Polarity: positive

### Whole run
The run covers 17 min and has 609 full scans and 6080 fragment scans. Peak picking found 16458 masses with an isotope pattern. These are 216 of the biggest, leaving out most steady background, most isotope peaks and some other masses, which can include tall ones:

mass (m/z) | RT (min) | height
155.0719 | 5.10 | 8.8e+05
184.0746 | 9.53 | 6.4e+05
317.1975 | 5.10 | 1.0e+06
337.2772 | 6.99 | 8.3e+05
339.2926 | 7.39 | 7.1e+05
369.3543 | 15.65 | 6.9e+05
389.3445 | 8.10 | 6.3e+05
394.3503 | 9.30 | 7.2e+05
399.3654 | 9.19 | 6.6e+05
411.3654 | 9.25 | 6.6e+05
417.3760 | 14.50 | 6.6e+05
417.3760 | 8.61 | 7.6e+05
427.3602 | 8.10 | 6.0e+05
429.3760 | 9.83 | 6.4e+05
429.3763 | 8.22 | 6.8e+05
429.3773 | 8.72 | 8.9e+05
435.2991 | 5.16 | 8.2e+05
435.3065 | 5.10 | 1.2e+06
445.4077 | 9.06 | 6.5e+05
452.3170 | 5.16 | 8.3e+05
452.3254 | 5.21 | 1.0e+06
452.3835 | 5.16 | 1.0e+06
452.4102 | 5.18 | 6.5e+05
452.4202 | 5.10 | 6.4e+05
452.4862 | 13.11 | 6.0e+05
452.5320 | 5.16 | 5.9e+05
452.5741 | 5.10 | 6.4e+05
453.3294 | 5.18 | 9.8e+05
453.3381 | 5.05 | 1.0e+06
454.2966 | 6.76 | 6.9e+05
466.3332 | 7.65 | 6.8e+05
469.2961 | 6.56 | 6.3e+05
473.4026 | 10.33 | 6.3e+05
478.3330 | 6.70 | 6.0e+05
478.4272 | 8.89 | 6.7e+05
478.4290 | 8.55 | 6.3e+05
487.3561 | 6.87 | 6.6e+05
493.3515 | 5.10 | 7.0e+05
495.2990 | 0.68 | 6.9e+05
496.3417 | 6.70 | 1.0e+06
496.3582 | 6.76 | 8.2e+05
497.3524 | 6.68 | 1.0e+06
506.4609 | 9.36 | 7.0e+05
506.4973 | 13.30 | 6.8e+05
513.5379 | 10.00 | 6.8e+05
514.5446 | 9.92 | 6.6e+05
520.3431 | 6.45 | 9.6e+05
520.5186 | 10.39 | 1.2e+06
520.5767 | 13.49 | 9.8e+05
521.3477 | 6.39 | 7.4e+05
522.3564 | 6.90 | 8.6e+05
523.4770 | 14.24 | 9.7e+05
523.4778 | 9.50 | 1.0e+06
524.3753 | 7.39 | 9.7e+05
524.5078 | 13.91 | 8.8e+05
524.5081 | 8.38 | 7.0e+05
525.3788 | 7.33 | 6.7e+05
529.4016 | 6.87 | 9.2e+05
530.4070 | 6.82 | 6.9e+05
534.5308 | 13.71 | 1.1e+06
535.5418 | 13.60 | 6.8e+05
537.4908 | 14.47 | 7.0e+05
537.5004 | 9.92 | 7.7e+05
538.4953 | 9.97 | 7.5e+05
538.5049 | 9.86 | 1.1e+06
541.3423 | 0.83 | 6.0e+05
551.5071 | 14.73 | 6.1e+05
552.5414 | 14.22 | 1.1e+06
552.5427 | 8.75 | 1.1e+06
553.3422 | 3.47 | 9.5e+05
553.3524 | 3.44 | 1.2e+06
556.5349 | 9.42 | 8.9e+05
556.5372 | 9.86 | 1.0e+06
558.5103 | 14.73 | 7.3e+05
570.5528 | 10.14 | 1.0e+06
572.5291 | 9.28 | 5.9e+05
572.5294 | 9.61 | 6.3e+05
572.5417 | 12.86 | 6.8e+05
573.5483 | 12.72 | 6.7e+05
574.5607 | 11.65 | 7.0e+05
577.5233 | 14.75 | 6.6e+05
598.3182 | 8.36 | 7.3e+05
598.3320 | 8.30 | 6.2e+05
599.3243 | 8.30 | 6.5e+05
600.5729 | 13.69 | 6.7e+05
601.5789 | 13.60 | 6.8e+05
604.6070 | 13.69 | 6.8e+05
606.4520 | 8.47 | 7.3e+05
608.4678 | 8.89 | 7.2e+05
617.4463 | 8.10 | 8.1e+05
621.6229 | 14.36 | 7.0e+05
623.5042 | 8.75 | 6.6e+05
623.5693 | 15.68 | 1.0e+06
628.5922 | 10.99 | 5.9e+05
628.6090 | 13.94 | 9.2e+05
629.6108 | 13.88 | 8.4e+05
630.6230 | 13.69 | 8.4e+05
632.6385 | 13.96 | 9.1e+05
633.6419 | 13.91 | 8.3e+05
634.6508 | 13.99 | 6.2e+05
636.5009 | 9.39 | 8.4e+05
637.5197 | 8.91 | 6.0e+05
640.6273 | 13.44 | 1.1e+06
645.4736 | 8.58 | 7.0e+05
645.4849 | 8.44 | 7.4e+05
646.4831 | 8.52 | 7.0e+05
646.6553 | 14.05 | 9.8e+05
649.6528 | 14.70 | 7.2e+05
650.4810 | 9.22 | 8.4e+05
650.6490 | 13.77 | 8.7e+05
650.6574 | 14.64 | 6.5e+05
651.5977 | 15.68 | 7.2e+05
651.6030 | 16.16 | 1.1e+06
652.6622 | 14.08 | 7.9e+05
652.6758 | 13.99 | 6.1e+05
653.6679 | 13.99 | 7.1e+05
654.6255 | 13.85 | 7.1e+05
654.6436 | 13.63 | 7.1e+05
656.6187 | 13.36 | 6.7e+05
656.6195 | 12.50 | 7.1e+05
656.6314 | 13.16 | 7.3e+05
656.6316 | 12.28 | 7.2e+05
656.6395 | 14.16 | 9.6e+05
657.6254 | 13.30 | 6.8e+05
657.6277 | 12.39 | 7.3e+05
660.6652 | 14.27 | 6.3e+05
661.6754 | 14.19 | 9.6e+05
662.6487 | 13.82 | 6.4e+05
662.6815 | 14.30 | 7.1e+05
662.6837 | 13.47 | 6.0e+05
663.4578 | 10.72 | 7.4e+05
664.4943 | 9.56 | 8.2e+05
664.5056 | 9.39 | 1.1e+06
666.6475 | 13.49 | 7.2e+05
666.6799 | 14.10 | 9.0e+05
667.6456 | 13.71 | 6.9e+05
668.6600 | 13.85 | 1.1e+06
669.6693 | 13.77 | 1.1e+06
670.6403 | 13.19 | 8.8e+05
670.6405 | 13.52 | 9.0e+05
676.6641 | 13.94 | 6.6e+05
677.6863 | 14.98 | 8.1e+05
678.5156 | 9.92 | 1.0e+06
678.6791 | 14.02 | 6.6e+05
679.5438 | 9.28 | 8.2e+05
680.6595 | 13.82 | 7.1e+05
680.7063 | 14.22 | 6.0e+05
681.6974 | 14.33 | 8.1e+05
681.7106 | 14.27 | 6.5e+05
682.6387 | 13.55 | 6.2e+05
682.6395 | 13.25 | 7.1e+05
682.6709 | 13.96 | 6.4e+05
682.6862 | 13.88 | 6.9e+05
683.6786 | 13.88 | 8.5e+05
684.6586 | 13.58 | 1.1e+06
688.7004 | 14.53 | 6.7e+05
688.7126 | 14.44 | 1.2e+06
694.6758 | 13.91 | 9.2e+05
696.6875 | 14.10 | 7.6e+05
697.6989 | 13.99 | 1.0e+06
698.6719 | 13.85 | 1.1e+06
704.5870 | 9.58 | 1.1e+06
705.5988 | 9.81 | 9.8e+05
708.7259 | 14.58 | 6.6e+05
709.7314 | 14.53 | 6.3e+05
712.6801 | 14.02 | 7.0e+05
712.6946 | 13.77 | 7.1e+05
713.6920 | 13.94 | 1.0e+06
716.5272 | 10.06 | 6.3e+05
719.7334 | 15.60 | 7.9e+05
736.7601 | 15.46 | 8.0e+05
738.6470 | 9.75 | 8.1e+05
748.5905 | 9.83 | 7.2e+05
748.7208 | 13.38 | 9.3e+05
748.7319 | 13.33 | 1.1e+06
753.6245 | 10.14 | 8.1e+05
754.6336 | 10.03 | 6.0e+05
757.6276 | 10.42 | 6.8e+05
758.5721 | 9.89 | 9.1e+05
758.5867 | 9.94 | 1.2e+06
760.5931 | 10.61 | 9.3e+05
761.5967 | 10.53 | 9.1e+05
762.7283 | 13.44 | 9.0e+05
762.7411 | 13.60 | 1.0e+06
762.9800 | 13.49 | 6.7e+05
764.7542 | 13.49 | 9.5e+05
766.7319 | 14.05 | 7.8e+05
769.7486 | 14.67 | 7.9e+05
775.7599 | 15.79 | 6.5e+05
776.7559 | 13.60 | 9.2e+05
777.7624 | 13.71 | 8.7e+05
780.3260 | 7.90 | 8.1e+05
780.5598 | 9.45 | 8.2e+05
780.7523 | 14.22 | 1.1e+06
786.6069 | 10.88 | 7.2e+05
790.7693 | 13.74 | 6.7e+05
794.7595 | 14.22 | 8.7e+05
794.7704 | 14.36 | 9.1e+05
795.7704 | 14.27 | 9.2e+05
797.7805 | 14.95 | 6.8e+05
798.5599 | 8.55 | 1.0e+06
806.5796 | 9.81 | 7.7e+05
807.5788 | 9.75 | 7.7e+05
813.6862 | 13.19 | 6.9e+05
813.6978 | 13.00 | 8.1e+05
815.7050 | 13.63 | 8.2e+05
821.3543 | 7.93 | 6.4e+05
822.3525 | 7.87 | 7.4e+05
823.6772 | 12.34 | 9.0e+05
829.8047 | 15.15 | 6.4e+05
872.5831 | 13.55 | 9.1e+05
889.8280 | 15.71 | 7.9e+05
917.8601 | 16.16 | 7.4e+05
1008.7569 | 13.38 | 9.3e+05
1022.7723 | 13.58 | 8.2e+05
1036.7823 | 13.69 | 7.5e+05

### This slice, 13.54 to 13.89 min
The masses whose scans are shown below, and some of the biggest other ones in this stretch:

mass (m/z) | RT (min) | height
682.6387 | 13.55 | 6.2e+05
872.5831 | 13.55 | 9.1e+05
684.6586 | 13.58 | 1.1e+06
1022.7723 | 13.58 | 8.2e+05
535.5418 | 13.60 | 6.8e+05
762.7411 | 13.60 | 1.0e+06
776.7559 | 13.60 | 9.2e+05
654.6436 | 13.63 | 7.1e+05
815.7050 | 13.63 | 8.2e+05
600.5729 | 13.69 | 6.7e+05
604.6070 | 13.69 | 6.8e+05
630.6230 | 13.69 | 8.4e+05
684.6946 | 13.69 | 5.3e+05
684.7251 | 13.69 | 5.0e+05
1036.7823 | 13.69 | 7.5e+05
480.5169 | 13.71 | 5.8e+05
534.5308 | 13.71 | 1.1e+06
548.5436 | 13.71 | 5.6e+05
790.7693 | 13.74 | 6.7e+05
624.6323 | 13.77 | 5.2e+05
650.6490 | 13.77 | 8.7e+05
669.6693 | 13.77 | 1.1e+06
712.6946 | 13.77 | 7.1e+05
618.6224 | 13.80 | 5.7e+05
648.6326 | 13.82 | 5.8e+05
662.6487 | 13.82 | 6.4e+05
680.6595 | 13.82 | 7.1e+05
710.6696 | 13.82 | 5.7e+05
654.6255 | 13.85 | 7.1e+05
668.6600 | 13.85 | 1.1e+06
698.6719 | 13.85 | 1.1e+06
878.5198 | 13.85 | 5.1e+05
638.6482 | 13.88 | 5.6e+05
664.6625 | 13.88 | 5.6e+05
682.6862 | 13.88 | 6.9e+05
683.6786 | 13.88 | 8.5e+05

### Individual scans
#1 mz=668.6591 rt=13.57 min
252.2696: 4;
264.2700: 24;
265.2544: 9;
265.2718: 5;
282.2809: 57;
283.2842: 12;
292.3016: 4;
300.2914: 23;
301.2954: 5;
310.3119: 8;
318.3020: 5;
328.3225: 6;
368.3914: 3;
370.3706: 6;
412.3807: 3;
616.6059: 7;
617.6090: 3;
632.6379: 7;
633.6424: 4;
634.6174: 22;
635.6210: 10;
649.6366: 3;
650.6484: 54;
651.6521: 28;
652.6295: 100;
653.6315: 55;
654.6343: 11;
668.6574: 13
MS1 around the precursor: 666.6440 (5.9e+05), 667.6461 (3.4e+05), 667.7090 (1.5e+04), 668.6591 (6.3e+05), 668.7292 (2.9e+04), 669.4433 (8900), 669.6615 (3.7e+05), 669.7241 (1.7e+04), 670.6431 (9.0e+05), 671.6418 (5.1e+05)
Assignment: C42H86NO4+; most likely C42H85NO4 as [M+H]+. No structure assigned. (p = 1.00). Class: Sphingolipids.
Peak formulas, by exact mass:
252.2696: C17H34N+
264.2700: C18H34N+
265.2544: C18H33O+
282.2809: C18H36NO+
292.3016: C20H38N+
300.2914: C18H38NO2+
310.3119: C20H40NO+
318.3020: C18H40NO3+
328.3225: C20H42NO2+
370.3706: C23H48NO2+
616.6059: C41H78NO2+
632.6379: C42H82NO2+
634.6174: C41H80NO3+
650.6484: C42H84NO3+
652.6295: C41H82NO4+
668.6574: C42H86NO4+ (precursor)

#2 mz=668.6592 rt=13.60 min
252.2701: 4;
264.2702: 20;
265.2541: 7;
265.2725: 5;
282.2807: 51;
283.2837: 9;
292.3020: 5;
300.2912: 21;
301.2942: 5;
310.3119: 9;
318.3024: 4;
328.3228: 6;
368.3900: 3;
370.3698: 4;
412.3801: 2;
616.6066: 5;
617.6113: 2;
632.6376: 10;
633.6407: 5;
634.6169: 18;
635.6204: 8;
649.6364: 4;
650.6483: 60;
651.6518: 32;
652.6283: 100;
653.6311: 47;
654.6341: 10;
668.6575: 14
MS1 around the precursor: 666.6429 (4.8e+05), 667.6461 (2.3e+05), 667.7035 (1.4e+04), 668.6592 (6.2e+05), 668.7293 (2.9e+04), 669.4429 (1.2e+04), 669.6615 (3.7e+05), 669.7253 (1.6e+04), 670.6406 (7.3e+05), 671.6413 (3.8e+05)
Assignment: C42H86NO4+; most likely C42H85NO4 as [M+H]+. No structure assigned. (p = 1.00). Class: Sphingolipids.
Peak formulas, by exact mass:
264.2702: C18H34N+
265.2541: C18H33O+
282.2807: C18H36NO+
292.3020: C20H38N+
300.2912: C18H38NO2+
310.3119: C20H40NO+
318.3024: C18H40NO3+
328.3228: C20H42NO2+
370.3698: C23H48NO2+
616.6066: C41H78NO2+
632.6376: C42H82NO2+
634.6169: C41H80NO3+
650.6483: C42H84NO3+
652.6283: C41H82NO4+
668.6575: C42H86NO4+ (precursor)

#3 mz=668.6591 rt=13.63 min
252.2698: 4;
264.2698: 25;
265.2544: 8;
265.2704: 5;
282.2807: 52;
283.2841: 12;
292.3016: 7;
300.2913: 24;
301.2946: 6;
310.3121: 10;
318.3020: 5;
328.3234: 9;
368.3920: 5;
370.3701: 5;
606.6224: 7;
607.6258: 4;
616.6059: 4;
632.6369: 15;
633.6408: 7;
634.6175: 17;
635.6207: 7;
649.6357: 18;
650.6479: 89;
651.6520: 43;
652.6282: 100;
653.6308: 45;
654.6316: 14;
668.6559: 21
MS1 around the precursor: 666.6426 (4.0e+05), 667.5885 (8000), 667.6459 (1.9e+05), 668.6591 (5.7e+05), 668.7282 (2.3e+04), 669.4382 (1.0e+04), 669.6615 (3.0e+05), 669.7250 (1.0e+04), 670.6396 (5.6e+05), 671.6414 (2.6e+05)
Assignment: C42H86NO4+; most likely C42H85NO4 as [M+H]+. No structure assigned. (p = 1.00). Class: Sphingolipids.
Peak formulas, by exact mass:
252.2698: C17H34N+
264.2698: C18H34N+
265.2544: C18H33O+
282.2807: C18H36NO+
292.3016: C20H38N+
300.2913: C18H38NO2+
310.3121: C20H40NO+
318.3020: C18H40NO3+
328.3234: C20H42NO2+
368.3920: C24H50NO+
370.3701: C23H48NO2+
606.6224: C40H80NO2+
616.6059: C41H78NO2+
632.6369: C42H82NO2+
634.6175: C41H80NO3+
650.6479: C42H84NO3+
652.6282: C41H82NO4+
668.6559: C42H86NO4+ (precursor)

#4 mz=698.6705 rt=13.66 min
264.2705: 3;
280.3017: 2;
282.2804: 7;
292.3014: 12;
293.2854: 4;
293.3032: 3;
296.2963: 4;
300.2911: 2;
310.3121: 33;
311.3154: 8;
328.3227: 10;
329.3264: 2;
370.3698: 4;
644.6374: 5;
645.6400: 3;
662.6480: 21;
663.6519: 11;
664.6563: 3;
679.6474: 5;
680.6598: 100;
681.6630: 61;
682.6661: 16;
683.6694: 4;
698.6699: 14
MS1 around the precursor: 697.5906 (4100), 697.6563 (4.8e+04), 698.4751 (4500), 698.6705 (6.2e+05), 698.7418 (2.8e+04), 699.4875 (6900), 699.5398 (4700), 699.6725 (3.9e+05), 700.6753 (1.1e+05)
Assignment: C43H88NO5+; most likely C43H87NO5 as [M+H]+. No structure assigned. (p = 0.98).
Peak formulas, by exact mass:
282.2804: C18H36NO+
292.3014: C20H38N+
310.3121: C20H40NO+
328.3227: C20H42NO2+
370.3698: C23H48NO2+
644.6374: C43H82NO2+
662.6480: C43H84NO3+
680.6598: C43H86NO4+
698.6699: C43H88NO5+ (precursor)

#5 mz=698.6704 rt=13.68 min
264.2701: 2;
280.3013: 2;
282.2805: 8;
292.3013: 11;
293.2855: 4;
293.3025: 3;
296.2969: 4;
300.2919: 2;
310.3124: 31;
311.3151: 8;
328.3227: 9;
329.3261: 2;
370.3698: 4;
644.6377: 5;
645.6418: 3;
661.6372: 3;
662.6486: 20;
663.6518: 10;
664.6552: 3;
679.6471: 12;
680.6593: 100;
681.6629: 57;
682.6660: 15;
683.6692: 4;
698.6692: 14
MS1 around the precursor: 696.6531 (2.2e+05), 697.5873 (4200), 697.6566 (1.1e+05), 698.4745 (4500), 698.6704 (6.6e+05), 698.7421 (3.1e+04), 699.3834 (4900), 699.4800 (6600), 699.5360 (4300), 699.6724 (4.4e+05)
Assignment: C43H88NO5+; most likely C43H87NO5 as [M+H]+. No structure assigned. (p = 0.98).
Peak formulas, by exact mass:
282.2805: C18H36NO+
292.3013: C20H38N+
293.2855: C20H37O+
310.3124: C20H40NO+
328.3227: C20H42NO2+
644.6377: C43H82NO2+
662.6486: C43H84NO3+
680.6593: C43H86NO4+
698.6692: C43H88NO5+ (precursor)

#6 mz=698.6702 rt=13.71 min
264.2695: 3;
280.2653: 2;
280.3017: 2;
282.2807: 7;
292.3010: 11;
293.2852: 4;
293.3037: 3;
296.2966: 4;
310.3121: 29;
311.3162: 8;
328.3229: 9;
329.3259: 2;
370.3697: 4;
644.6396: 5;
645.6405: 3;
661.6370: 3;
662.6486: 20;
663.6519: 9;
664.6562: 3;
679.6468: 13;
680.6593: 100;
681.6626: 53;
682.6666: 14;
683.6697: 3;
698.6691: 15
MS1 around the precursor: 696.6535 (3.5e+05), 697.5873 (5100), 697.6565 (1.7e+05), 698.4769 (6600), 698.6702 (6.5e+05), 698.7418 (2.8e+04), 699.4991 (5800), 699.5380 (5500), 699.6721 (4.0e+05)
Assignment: C43H88NO5+; most likely C43H87NO5 as [M+H]+. No structure assigned. (p = 0.97).
Peak formulas, by exact mass:
282.2807: C18H36NO+
292.3010: C20H38N+
310.3121: C20H40NO+
328.3229: C20H42NO2+
644.6396: C43H82NO2+
662.6486: C43H84NO3+
680.6593: C43H86NO4+
698.6691: C43H88NO5+ (precursor)

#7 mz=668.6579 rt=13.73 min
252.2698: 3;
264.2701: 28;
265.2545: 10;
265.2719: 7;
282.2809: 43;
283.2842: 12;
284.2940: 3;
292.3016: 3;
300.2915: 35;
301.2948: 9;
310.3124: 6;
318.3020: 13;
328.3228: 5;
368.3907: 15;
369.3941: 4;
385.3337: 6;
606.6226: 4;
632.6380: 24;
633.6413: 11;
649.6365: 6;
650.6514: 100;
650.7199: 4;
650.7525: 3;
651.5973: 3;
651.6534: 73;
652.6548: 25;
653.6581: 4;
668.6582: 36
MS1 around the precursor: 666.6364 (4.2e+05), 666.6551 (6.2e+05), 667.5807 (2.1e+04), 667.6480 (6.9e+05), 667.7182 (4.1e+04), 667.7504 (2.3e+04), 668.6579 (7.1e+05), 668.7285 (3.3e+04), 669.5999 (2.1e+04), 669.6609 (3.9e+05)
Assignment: Ion formula C42H86NO4+; adduct and structure open. (p = 1.00). Class: Sphingolipids.
Peak formulas, by exact mass:
264.2701: C18H34N+
265.2545: C18H33O+
282.2809: C18H36NO+
300.2915: C18H38NO2+
310.3124: C20H40NO+
318.3020: C18H40NO3+
328.3228: C20H42NO2+
368.3907: C24H50NO+
385.3337: C23H45O4+
632.6380: C42H82NO2+
668.6582: C42H86NO4+ (precursor)

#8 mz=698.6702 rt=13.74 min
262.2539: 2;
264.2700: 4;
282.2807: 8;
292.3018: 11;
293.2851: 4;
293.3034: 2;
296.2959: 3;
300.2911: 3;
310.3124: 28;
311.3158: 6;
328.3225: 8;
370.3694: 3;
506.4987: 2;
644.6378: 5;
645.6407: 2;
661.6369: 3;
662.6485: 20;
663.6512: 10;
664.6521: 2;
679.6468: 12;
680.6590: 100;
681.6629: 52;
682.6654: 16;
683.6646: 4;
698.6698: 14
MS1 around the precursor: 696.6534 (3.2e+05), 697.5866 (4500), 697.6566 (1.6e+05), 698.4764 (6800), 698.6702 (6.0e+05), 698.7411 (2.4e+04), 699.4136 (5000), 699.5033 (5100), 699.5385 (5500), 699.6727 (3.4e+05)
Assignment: C43H88NO5+; most likely C43H87NO5 as [M+H]+. No structure assigned. (p = 0.98).
Peak formulas, by exact mass:
282.2807: C18H36NO+
292.3018: C20H38N+
310.3124: C20H40NO+
328.3225: C20H42NO2+
644.6378: C43H82NO2+
662.6485: C43H84NO3+
680.6590: C43H86NO4+
698.6698: C43H88NO5+ (precursor)

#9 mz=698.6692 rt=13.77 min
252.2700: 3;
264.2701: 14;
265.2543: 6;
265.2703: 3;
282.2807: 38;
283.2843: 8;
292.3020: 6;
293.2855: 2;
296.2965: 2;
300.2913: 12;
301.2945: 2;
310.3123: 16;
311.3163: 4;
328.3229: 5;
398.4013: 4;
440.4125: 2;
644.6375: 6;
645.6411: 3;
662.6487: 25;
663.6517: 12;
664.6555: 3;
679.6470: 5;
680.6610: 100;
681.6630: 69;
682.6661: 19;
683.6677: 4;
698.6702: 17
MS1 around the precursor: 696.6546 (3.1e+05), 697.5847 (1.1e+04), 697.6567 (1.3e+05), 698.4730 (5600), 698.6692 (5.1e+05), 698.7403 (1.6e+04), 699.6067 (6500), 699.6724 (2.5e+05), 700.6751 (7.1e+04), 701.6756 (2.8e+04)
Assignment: C43H88NO5+; most likely C43H87NO5 as [M+H]+. No structure assigned. (p = 0.98). Class: Sphingolipids.
Peak formulas, by exact mass:
264.2701: C18H34N+
265.2543: C18H33O+
282.2807: C18H36NO+
292.3020: C20H38N+
300.2913: C18H38NO2+
310.3123: C20H40NO+
328.3229: C20H42NO2+
398.4013: C25H52NO2+
644.6375: C43H82NO2+
662.6487: C43H84NO3+
680.6610: C43H86NO4+
698.6702: C43H88NO5+ (precursor)

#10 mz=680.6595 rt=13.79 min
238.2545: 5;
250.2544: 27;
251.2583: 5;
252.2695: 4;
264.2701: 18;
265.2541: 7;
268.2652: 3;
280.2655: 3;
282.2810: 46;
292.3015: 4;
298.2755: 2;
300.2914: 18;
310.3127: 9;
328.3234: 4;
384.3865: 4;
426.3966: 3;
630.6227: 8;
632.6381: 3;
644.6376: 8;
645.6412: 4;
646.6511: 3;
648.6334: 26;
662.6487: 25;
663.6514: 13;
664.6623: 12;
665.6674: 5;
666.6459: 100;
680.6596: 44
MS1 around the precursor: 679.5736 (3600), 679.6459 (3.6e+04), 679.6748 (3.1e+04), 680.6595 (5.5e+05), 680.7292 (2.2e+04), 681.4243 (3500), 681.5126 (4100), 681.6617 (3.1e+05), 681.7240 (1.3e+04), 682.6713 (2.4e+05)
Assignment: Appears at about the same time as scan 4, and together they fit one molecule, C43H87NO5, as [M+H]+ there and [M+H-H2O]+ here. That would make the ion C43H86NO4+.
Peak formulas, by exact mass:
238.2545: C16H32N+
250.2544: C17H32N+
252.2695: C17H34N+
264.2701: C18H34N+
265.2541: C18H33O+
282.2810: C18H36NO+
292.3015: C20H38N+
300.2914: C18H38NO2+
310.3127: C20H40NO+
384.3865: C24H50NO2+
630.6227: C42H80NO2+
644.6376: C43H82NO2+
648.6334: C42H82NO3+
662.6487: C43H84NO3+
666.6459: C42H84NO4+
680.6596: C43H86NO4+ (precursor)

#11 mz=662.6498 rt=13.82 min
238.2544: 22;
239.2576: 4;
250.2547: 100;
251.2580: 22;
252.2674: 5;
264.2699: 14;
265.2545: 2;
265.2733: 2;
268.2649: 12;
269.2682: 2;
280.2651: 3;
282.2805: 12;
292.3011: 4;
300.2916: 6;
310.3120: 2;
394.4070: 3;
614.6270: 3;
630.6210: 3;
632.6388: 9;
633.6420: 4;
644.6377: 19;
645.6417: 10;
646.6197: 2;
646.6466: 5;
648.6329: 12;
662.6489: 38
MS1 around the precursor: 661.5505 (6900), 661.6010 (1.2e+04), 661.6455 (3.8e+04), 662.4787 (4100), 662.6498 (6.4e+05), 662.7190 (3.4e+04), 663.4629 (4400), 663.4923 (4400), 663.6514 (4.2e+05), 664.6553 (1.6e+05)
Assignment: Comes out with scan 4, and the two masses fit one molecule, C43H87NO5, as [M+H]+ there and [M+H-2H2O]+ here. That would make the ion C43H84NO3+.
Peak formulas, by exact mass:
238.2544: C16H32N+
250.2547: C17H32N+
264.2699: C18H34N+
268.2649: C17H34NO+
282.2805: C18H36NO+
300.2916: C18H38NO2+
632.6388: C42H82NO2+
644.6377: C43H82NO2+
648.6329: C42H82NO3+
662.6489: C43H84NO3+ (precursor)

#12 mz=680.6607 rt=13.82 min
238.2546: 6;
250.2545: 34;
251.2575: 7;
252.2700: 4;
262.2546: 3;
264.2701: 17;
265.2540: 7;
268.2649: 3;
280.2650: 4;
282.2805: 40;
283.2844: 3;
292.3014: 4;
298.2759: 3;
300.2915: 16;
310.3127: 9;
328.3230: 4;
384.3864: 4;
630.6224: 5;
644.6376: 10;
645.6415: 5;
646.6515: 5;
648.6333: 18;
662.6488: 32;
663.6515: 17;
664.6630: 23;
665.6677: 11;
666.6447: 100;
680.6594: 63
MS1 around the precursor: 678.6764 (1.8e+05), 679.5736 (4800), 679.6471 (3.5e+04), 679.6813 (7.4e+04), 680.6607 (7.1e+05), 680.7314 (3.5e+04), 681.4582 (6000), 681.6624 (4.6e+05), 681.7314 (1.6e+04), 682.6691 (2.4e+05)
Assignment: Appears at about the same time as scan 4, and together they fit one molecule, C43H87NO5, as [M+H]+ there and [M+H-H2O]+ here. The ion is then C43H86NO4+.
Peak formulas, by exact mass:
238.2546: C16H32N+
250.2545: C17H32N+
252.2700: C17H34N+
264.2701: C18H34N+
265.2540: C18H33O+
282.2805: C18H36NO+
300.2915: C18H38NO2+
310.3127: C20H40NO+
328.3230: C20H42NO2+
630.6224: C42H80NO2+
644.6376: C43H82NO2+
648.6333: C42H82NO3+
662.6488: C43H84NO3+
666.6447: C42H84NO4+
680.6594: C43H86NO4+ (precursor)

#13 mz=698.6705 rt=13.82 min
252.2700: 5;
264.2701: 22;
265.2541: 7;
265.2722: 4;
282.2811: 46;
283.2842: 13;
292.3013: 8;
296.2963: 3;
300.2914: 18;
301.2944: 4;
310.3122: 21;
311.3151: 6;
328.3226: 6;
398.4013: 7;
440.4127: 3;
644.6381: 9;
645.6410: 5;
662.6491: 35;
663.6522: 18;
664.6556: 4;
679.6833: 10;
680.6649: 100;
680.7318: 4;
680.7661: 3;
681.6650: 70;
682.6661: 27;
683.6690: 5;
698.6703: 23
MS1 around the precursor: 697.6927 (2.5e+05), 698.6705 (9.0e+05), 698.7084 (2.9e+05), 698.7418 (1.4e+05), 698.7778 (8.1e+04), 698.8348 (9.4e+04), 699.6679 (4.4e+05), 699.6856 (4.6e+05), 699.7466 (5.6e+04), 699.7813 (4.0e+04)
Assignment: Ion formula C43H88NO5+; adduct and structure open. (p = 0.98).
Peak formulas, by exact mass:
252.2700: C17H34N+
264.2701: C18H34N+
265.2541: C18H33O+
282.2811: C18H36NO+
292.3013: C20H38N+
300.2914: C18H38NO2+
310.3122: C20H40NO+
328.3226: C20H42NO2+
398.4013: C25H52NO2+
644.6381: C43H82NO2+
662.6491: C43H84NO3+
698.6703: C43H88NO5+ (precursor)

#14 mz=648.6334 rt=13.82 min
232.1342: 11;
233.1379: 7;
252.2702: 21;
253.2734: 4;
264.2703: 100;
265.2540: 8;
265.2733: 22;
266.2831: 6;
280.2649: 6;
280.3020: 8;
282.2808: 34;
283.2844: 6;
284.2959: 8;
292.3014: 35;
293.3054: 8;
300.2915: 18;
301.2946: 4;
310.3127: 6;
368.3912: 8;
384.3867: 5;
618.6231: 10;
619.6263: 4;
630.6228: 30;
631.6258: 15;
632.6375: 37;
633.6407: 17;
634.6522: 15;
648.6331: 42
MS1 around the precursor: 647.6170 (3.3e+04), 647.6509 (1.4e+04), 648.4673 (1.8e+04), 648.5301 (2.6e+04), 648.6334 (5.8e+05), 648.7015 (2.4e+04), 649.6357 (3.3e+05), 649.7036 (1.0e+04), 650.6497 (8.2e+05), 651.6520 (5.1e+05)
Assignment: Level 3: Cer 42:2;O2 | C42H81NO3 | [M+H]+. Only the total of carbons and double bonds is known.
Peak formulas, by exact mass:
252.2702: C17H34N+
264.2703: C18H34N+
265.2540: C18H33O+
280.2649: C18H34NO+
280.3020: C19H38N+
282.2808: C18H36NO+
284.2959: C18H38NO+
292.3014: C20H38N+
300.2915: C18H38NO2+
310.3127: C20H40NO+
368.3912: C24H50NO+
384.3867: C24H50NO2+
618.6231: C41H80NO2+
630.6228: C42H80NO2+
648.6331: C42H82NO3+ (precursor)

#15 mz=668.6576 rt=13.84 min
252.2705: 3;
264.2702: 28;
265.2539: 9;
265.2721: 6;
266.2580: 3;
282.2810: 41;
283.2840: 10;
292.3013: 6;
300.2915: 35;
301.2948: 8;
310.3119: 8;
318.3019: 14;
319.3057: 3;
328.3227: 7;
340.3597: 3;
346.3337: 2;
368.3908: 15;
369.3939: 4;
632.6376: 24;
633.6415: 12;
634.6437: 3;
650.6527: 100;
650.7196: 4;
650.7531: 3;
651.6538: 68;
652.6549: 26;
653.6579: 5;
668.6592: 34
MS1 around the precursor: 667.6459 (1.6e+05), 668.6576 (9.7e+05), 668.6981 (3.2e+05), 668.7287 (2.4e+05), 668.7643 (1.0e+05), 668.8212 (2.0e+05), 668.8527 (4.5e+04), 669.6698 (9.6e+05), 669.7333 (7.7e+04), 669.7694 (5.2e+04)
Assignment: Ion formula C42H86NO4+; adduct and structure open. (p = 1.00) The spectrum may be mixed.
Peak formulas, by exact mass:
264.2702: C18H34N+
265.2539: C18H33O+
282.2810: C18H36NO+
292.3013: C20H38N+
300.2915: C18H38NO2+
310.3119: C20H40NO+
318.3019: C18H40NO3+
328.3227: C20H42NO2+
368.3908: C24H50NO+
632.6376: C42H82NO2+
668.6592: C42H86NO4+ (precursor)

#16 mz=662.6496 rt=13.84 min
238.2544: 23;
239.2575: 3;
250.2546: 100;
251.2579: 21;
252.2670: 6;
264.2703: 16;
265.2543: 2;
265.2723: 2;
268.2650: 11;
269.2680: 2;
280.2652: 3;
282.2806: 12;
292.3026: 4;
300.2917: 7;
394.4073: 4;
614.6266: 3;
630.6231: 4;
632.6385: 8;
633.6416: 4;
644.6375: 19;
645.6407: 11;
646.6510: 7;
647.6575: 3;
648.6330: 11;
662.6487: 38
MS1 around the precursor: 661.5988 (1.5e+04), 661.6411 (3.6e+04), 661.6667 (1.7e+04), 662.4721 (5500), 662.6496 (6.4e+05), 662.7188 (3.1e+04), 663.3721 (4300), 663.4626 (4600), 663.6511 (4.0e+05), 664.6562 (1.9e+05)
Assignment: Appears at about the same time as scan 4, and together they fit one molecule, C43H87NO5, as [M+H]+ there and [M+H-2H2O]+ here. The ion is then C43H84NO3+.
Peak formulas, by exact mass:
238.2544: C16H32N+
250.2546: C17H32N+
264.2703: C18H34N+
268.2650: C17H34NO+
282.2806: C18H36NO+
292.3026: C20H38N+
300.2917: C18H38NO2+
630.6231: C42H80NO2+
632.6385: C42H82NO2+
644.6375: C43H82NO2+
648.6330: C42H82NO3+
662.6487: C43H84NO3+ (precursor)

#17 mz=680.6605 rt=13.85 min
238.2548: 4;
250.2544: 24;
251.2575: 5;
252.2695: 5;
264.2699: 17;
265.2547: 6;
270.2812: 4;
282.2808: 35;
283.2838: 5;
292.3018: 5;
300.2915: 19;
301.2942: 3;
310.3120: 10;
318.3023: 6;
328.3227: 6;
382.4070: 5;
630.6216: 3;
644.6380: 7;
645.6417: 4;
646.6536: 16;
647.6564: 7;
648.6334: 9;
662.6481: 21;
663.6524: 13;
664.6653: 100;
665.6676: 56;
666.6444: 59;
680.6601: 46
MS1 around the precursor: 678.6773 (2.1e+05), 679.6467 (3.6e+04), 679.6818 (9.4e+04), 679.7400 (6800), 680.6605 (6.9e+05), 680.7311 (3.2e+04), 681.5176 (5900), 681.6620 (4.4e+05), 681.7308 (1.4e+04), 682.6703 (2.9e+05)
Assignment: Comes out with scan 4, and the two masses fit one molecule, C43H87NO5, as [M+H]+ there and [M+H-H2O]+ here. That would make the ion C43H86NO4+.
Peak formulas, by exact mass:
238.2548: C16H32N+
250.2544: C17H32N+
252.2695: C17H34N+
264.2699: C18H34N+
265.2547: C18H33O+
270.2812: C17H36NO+
282.2808: C18H36NO+
292.3018: C20H38N+
300.2915: C18H38NO2+
310.3120: C20H40NO+
318.3023: C18H40NO3+
328.3227: C20H42NO2+
382.4070: C25H52NO+
644.6380: C43H82NO2+
648.6334: C42H82NO3+
662.6481: C43H84NO3+
666.6444: C42H84NO4+
680.6601: C43H86NO4+ (precursor)

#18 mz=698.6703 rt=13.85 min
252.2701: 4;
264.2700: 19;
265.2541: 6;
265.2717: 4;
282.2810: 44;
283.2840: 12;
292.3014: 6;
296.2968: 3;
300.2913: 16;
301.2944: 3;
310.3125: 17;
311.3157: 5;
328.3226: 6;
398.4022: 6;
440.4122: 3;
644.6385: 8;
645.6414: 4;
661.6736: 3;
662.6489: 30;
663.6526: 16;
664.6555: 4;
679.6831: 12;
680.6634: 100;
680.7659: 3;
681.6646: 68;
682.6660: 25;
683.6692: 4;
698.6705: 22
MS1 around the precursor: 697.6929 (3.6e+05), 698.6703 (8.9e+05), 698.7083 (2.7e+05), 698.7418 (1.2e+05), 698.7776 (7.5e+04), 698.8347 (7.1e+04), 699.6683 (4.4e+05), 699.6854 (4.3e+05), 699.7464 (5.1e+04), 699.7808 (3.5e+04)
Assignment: Ion formula C43H88NO5+; adduct and structure open. (p = 0.98).
Peak formulas, by exact mass:
252.2701: C17H34N+
264.2700: C18H34N+
265.2541: C18H33O+
282.2810: C18H36NO+
292.3014: C20H38N+
300.2913: C18H38NO2+
310.3125: C20H40NO+
328.3226: C20H42NO2+
398.4022: C25H52NO2+
644.6385: C43H82NO2+
662.6489: C43H84NO3+
698.6705: C43H88NO5+ (precursor)

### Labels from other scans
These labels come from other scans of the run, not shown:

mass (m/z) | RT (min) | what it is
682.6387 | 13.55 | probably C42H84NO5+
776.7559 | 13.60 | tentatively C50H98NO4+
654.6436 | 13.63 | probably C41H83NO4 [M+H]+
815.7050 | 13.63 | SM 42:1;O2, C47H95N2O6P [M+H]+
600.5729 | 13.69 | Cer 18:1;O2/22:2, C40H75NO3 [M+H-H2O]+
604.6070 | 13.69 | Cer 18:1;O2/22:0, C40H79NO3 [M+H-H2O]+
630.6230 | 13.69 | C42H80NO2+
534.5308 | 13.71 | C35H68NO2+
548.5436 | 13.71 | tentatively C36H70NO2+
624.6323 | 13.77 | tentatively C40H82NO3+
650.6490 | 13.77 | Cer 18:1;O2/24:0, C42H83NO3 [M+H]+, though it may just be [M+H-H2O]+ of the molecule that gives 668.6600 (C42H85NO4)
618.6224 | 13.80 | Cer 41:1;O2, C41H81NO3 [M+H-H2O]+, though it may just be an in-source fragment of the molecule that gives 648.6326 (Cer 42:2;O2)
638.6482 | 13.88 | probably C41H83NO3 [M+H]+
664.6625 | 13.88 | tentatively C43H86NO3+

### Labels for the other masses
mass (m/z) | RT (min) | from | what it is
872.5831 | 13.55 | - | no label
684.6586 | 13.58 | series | probably a PEG-type polymer or detergent, in a series 44.026 Da apart in neutral mass
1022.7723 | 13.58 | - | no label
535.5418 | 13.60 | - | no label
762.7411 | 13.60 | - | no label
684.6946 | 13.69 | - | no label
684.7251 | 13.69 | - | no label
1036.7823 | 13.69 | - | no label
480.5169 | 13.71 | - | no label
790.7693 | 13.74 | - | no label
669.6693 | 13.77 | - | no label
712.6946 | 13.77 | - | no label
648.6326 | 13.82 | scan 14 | Cer 42:2;O2, C42H81NO3 [M+H]+
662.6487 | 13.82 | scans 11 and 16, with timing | probably [M+H-2H2O]+ of the molecule that gives 698.6719 (C43H87NO5)
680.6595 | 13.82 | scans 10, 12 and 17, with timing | probably [M+H-H2O]+ of the molecule that gives 698.6719 (C43H87NO5)
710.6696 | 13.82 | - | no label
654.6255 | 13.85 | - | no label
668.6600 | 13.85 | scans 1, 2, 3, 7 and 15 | probably C42H85NO4 [M+H]+
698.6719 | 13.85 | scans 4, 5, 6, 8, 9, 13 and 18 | probably C43H87NO5 [M+H]+
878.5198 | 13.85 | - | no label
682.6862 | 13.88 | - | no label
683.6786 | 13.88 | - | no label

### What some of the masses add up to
- At 13.85 min, 3 masses probably come from one molecule, C43H87NO5: 698.6719 [M+H]+, 680.6595 [M+H-H2O]+ and 662.6487 [M+H-2H2O]+.